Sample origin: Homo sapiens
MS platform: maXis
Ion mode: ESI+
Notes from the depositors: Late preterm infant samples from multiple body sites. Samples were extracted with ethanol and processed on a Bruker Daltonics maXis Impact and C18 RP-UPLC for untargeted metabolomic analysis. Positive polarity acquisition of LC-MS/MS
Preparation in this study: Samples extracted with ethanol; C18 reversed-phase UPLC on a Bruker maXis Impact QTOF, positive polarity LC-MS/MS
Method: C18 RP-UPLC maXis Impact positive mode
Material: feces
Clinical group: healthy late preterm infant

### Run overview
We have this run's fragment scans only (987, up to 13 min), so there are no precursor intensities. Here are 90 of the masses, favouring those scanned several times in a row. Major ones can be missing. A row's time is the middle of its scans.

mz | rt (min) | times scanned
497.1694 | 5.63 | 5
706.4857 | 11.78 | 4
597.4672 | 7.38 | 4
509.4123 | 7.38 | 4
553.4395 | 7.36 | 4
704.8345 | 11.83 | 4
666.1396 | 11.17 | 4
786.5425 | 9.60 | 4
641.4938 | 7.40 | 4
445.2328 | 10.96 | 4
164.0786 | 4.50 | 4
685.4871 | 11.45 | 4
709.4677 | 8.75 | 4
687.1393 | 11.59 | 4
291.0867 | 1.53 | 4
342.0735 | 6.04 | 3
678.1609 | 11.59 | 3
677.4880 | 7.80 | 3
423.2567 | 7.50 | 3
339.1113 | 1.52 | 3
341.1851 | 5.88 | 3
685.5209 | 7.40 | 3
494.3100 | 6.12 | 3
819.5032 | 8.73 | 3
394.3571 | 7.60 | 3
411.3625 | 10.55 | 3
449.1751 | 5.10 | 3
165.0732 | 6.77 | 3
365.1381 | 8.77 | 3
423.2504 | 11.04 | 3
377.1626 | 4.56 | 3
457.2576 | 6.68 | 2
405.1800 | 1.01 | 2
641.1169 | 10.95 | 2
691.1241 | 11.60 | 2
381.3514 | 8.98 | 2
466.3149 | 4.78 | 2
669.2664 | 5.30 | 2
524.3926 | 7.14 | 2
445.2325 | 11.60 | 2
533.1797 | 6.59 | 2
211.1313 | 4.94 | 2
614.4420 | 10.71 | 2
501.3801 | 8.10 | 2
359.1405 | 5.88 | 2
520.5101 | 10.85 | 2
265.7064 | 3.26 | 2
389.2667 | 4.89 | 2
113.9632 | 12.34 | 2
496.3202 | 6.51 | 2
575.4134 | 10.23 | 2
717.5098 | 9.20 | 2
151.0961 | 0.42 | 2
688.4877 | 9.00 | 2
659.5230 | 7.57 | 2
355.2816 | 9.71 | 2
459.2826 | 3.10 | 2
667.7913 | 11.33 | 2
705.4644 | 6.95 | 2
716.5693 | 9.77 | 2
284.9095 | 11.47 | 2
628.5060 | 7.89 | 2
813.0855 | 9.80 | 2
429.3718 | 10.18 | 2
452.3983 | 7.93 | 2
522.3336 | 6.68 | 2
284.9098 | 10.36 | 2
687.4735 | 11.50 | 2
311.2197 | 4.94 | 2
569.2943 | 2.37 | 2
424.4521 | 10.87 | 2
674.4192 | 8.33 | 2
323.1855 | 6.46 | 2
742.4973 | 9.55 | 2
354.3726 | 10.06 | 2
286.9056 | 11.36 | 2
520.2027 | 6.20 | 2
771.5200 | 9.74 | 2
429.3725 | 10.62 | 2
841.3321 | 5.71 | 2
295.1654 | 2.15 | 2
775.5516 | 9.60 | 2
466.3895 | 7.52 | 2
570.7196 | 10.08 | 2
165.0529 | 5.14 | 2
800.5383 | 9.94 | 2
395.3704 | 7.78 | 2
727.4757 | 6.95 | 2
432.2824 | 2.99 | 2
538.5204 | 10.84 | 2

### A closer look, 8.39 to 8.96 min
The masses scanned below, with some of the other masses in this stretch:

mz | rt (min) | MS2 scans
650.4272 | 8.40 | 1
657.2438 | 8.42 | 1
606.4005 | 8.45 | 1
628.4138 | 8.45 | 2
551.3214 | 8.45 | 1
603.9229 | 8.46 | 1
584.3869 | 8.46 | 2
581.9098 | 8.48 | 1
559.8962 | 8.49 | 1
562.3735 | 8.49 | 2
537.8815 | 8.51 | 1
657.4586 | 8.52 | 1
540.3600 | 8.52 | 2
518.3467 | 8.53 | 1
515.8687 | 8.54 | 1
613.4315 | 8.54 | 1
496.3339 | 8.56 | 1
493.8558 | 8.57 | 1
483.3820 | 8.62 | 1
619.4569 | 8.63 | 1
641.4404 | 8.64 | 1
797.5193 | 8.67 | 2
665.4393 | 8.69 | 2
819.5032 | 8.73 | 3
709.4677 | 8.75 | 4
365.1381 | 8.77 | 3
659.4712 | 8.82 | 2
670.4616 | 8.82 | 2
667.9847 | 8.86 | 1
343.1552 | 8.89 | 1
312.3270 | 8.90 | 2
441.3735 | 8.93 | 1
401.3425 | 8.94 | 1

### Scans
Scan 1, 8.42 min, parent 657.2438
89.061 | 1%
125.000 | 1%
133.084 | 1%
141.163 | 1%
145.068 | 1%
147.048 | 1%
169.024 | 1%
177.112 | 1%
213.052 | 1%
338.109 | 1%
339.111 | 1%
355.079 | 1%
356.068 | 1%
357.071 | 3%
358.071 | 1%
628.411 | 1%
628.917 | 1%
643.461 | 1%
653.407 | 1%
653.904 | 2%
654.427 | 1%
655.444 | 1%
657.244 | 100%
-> Low-mass fragments fit 141.163 C10H21+, 89.061 C4H9O2+. Possible markers: 89.061 (polyethylene glycol unit). No confident formula. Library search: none.

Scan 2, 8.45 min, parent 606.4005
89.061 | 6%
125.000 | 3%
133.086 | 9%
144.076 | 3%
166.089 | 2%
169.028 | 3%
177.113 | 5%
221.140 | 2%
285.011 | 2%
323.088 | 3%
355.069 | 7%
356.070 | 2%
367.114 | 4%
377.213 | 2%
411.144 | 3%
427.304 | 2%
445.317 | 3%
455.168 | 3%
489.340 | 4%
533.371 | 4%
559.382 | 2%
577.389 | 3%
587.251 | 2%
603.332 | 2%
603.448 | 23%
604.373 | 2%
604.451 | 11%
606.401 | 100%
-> Low-mass fragments fit 89.061 C4H9O2+. Possible markers: 89.061 (polyethylene glycol unit). No confident formula. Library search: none.

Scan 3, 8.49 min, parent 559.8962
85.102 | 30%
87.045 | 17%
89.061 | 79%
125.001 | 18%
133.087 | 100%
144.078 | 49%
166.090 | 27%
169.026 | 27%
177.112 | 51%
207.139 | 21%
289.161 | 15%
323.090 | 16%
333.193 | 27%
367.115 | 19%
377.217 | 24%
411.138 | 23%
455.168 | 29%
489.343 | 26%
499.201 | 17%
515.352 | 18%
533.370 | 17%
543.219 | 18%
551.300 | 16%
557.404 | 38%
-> Low-mass fragments fit 89.061 C4H9O2+, 87.045 C4H7O2+, 85.102 C6H13+. Possible markers: 89.061 (polyethylene glycol unit). No confident formula. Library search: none.

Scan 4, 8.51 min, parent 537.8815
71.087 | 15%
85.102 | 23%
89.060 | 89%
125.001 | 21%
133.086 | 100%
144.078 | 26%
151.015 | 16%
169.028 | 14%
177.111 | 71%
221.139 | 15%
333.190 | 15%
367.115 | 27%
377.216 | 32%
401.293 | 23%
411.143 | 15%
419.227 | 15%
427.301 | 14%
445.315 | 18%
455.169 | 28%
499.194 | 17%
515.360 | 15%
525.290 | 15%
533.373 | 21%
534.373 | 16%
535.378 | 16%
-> Low-mass fragments fit 89.060 C4H9O2+, 85.102 C6H13+, 71.087 C5H11+. Possible markers: 89.060 (polyethylene glycol unit). No confident formula. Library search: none.

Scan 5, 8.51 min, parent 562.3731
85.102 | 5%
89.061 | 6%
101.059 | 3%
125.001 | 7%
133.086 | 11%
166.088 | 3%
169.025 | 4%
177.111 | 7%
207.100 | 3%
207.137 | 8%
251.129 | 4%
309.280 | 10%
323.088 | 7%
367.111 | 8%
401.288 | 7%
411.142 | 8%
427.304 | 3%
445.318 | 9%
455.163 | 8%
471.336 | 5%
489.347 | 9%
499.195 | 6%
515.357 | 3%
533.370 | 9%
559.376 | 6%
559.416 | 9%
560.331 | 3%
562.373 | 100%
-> Low-mass fragments fit 89.061 C4H9O2+, 85.102 C6H13+. Possible markers: 89.061 (polyethylene glycol unit). Tentative formulas, best first: C32H52NO7+ 0.12. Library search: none.

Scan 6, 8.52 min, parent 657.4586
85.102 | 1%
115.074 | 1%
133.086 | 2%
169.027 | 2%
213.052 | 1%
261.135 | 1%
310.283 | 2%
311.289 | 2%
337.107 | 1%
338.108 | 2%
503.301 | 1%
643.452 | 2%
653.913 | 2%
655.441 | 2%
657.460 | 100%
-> Composition C34H66NaO10+; not identified further. Another ion of the same compound would help confirm this.

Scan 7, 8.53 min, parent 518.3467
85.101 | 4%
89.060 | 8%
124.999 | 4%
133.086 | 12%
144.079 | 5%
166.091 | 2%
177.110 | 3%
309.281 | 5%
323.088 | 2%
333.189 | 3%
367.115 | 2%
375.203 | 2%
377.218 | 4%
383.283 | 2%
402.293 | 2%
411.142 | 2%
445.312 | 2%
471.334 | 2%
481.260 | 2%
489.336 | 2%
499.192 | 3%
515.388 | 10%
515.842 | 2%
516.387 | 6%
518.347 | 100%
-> Low-mass fragments fit 89.060 C4H9O2+, 85.101 C6H13+. Possible markers: 89.060 (polyethylene glycol unit). No confident formula. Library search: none.

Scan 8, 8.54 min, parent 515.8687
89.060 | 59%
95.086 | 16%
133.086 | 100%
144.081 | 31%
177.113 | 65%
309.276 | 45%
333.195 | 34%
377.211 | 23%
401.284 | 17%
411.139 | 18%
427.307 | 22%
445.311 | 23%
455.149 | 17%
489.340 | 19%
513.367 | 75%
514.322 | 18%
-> Low-mass fragments fit 95.086 C7H11+, 89.060 C4H9O2+. Possible markers: 89.060 (polyethylene glycol unit). No confident formula. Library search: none.

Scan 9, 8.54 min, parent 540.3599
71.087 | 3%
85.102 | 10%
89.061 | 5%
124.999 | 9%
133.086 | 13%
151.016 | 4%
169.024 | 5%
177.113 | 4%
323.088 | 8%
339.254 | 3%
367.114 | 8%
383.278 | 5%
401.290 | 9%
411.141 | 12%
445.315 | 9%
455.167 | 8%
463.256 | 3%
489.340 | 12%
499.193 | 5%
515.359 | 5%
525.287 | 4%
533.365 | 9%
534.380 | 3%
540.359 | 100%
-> Low-mass fragments fit 89.061 C4H9O2+, 85.102 C6H13+, 71.087 C5H11+. Possible markers: 89.061 (polyethylene glycol unit). No confident formula. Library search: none.

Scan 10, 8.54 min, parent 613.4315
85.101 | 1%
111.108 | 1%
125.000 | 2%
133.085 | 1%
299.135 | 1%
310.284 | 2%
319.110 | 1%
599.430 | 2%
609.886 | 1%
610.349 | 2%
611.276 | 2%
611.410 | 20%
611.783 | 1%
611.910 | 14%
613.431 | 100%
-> Composition C32H62NaO9+; not identified further. Another ion of the same compound would help confirm this.

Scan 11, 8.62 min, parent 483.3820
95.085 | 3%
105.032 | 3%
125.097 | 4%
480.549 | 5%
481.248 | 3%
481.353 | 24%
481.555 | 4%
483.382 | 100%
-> Composition C30H52NaO3+; not identified further. A better scan would help confirm this.

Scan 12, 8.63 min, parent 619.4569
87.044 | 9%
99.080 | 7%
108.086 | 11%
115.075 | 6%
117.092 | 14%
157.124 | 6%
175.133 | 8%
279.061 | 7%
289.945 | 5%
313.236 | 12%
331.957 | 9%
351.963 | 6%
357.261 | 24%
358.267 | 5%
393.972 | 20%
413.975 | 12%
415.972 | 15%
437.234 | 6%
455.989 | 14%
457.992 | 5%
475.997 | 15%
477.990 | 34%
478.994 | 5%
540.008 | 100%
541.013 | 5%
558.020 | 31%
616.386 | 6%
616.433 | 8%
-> Low-mass fragments fit 157.124 C9H17O2+, 87.044 C4H7O2+. No confident formula. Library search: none.

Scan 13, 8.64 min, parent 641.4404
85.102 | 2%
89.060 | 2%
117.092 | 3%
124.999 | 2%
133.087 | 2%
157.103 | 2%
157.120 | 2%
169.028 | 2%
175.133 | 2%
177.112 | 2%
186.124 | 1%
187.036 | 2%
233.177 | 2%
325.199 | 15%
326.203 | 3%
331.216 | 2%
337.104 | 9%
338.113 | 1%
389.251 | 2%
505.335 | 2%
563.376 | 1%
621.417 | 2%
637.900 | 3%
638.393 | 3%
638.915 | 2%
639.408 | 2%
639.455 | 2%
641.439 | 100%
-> Low-mass fragments fit 89.060 C4H9O2+, 85.102 C6H13+. No confident formula. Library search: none.

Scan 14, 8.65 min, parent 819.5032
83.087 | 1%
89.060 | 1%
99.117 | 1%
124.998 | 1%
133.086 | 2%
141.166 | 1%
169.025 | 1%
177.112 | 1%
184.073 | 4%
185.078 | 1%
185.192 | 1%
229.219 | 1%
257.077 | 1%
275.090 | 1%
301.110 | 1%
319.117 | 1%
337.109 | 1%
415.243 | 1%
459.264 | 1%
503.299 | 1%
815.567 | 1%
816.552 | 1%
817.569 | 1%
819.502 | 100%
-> Low-mass fragments fit 141.166 C10H21+, 99.117 C7H15+, 89.060 C4H9O2+, 83.087 C6H11+. Possible markers: 89.060 (polyethylene glycol unit). No confident formula. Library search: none.

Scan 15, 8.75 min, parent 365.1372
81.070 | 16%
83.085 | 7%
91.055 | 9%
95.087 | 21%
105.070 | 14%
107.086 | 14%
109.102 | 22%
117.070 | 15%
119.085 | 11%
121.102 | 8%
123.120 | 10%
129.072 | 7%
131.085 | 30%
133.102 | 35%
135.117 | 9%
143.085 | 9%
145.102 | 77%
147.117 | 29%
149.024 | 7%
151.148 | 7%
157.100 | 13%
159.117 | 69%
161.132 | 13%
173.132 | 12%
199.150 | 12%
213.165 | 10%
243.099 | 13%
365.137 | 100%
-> Best ion formula, uncertain: C22H21O5+.
Fragment ions: 365.137: precursor; 243.099: C15H15O3+; 159.117: C12H15+; 157.100: C12H13+; 149.024: C8H5O3+; 147.117: C11H15+; 145.102: C11H13+; 143.085: C11H11+; 135.117: C10H15+; 133.102: C10H13+; 131.085: C10H11+; 129.072: C10H9+; 121.102: C9H13+; 119.085: C9H11+; 117.070: C9H9+; 109.102: C8H13+; 107.086: C8H11+; 105.070: C8H9+; 95.087: C7H11+; 91.055: C7H7+; 83.085: C6H11+; 81.070: C6H9+

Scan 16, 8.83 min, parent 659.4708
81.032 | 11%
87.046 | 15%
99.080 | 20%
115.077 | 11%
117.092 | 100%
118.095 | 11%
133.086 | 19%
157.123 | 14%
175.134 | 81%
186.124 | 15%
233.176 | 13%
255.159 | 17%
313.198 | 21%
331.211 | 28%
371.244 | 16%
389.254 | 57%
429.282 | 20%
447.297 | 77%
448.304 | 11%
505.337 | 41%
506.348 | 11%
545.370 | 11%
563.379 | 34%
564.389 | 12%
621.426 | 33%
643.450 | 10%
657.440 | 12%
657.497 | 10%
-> Low-mass fragments fit 87.046 C4H7O2+. Tentative formulas, best first: C36H67O10+ 0.27. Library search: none.

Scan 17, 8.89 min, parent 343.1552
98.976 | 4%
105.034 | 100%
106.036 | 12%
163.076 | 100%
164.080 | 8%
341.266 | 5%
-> [M+H]+ of C20H22O5; best candidate, uncertain: Di(propylene glycol) dibenzoate, CC(COCC(C)OC(=O)c1ccccc1)OC(=O)c1ccccc1.
Fragment ions: 163.076: C10H11O2+; 105.034: C7H5O+
Ranked candidates for C20H22O5 [M+H]+: 61% Di(propylene glycol) dibenzoate, CC(COCC(C)OC(=O)c1ccccc1)OC(=O)c1ccccc1; 11% 2-(2-benzoyloxypropoxy)propyl benzoate, CC(COC(=O)c1ccccc1)OCC(C)OC(=O)c1ccccc1; 10% 3-(3-benzoyloxypropoxy)propyl benzoate, O=C(OCCCOCCCOC(=O)c1ccccc1)c1ccccc1; 9% 2-(1-benzoyloxypropan-2-yloxy)propyl benzoate, CC(COC(=O)c1ccccc1)OC(C)COC(=O)c1ccccc1; 9% not listed

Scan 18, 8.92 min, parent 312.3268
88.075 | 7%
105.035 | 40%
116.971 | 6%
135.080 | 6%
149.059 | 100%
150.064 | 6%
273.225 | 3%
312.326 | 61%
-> Composition C20H42NO+; not identified further. A better scan would help confirm this.

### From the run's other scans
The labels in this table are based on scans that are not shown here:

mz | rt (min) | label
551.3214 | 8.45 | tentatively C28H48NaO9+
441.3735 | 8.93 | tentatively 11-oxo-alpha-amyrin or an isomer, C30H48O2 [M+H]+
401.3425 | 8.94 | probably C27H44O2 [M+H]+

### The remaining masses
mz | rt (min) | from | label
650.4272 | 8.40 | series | probably a PEG-type polymer or detergent, in a series with steps of C2H4O
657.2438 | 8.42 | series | probably a PEG-type polymer or detergent, in a series with steps of C2H4O
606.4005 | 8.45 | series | probably a PEG-type polymer or detergent, in a series with steps of C2H4O
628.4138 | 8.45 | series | probably a PEG-type polymer or detergent, in a series with steps of C2H4O
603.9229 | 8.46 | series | probably a PEG-type polymer or detergent, in a series with steps of C2H4O
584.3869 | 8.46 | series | probably a PEG-type polymer or detergent, in a series with steps of C2H4O
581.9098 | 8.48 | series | probably a PEG-type polymer or detergent, in a series with steps of C2H4O
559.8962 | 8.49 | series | probably a PEG-type polymer or detergent, in a series with steps of C2H4O
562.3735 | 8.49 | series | probably a PEG-type polymer or detergent, in a series with steps of C2H4O
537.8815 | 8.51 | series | probably a PEG-type polymer or detergent, in a series with steps of C2H4O
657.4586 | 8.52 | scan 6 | probably C34H66NaO10+
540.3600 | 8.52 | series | probably a PEG-type polymer or detergent, in a series with steps of C2H4O
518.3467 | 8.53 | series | probably a PEG-type polymer or detergent, in a series with steps of C2H4O
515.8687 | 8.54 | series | probably a PEG-type polymer or detergent, in a series with steps of C2H4O
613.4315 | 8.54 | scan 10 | probably C32H62NaO9+
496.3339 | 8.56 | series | probably a PEG-type polymer or detergent, in a series with steps of C2H4O
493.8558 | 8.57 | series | probably a PEG-type polymer or detergent, in a series with steps of C2H4O
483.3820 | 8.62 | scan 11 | probably C30H52NaO3+
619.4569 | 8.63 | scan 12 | unlabelled
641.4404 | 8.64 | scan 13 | unlabelled
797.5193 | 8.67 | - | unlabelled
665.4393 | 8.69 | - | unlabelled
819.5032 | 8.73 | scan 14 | unlabelled
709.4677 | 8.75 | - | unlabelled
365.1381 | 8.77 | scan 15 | tentatively C22H21O5+
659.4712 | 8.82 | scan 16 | unlabelled
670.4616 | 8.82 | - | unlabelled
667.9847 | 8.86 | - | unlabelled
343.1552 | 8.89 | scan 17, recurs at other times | tentatively Di(propylene glycol) dibenzoate, C20H22O5 [M+H]+, usually a lab contaminant (perhaps background, or a peak's tail)
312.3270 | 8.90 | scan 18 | probably C20H42NO+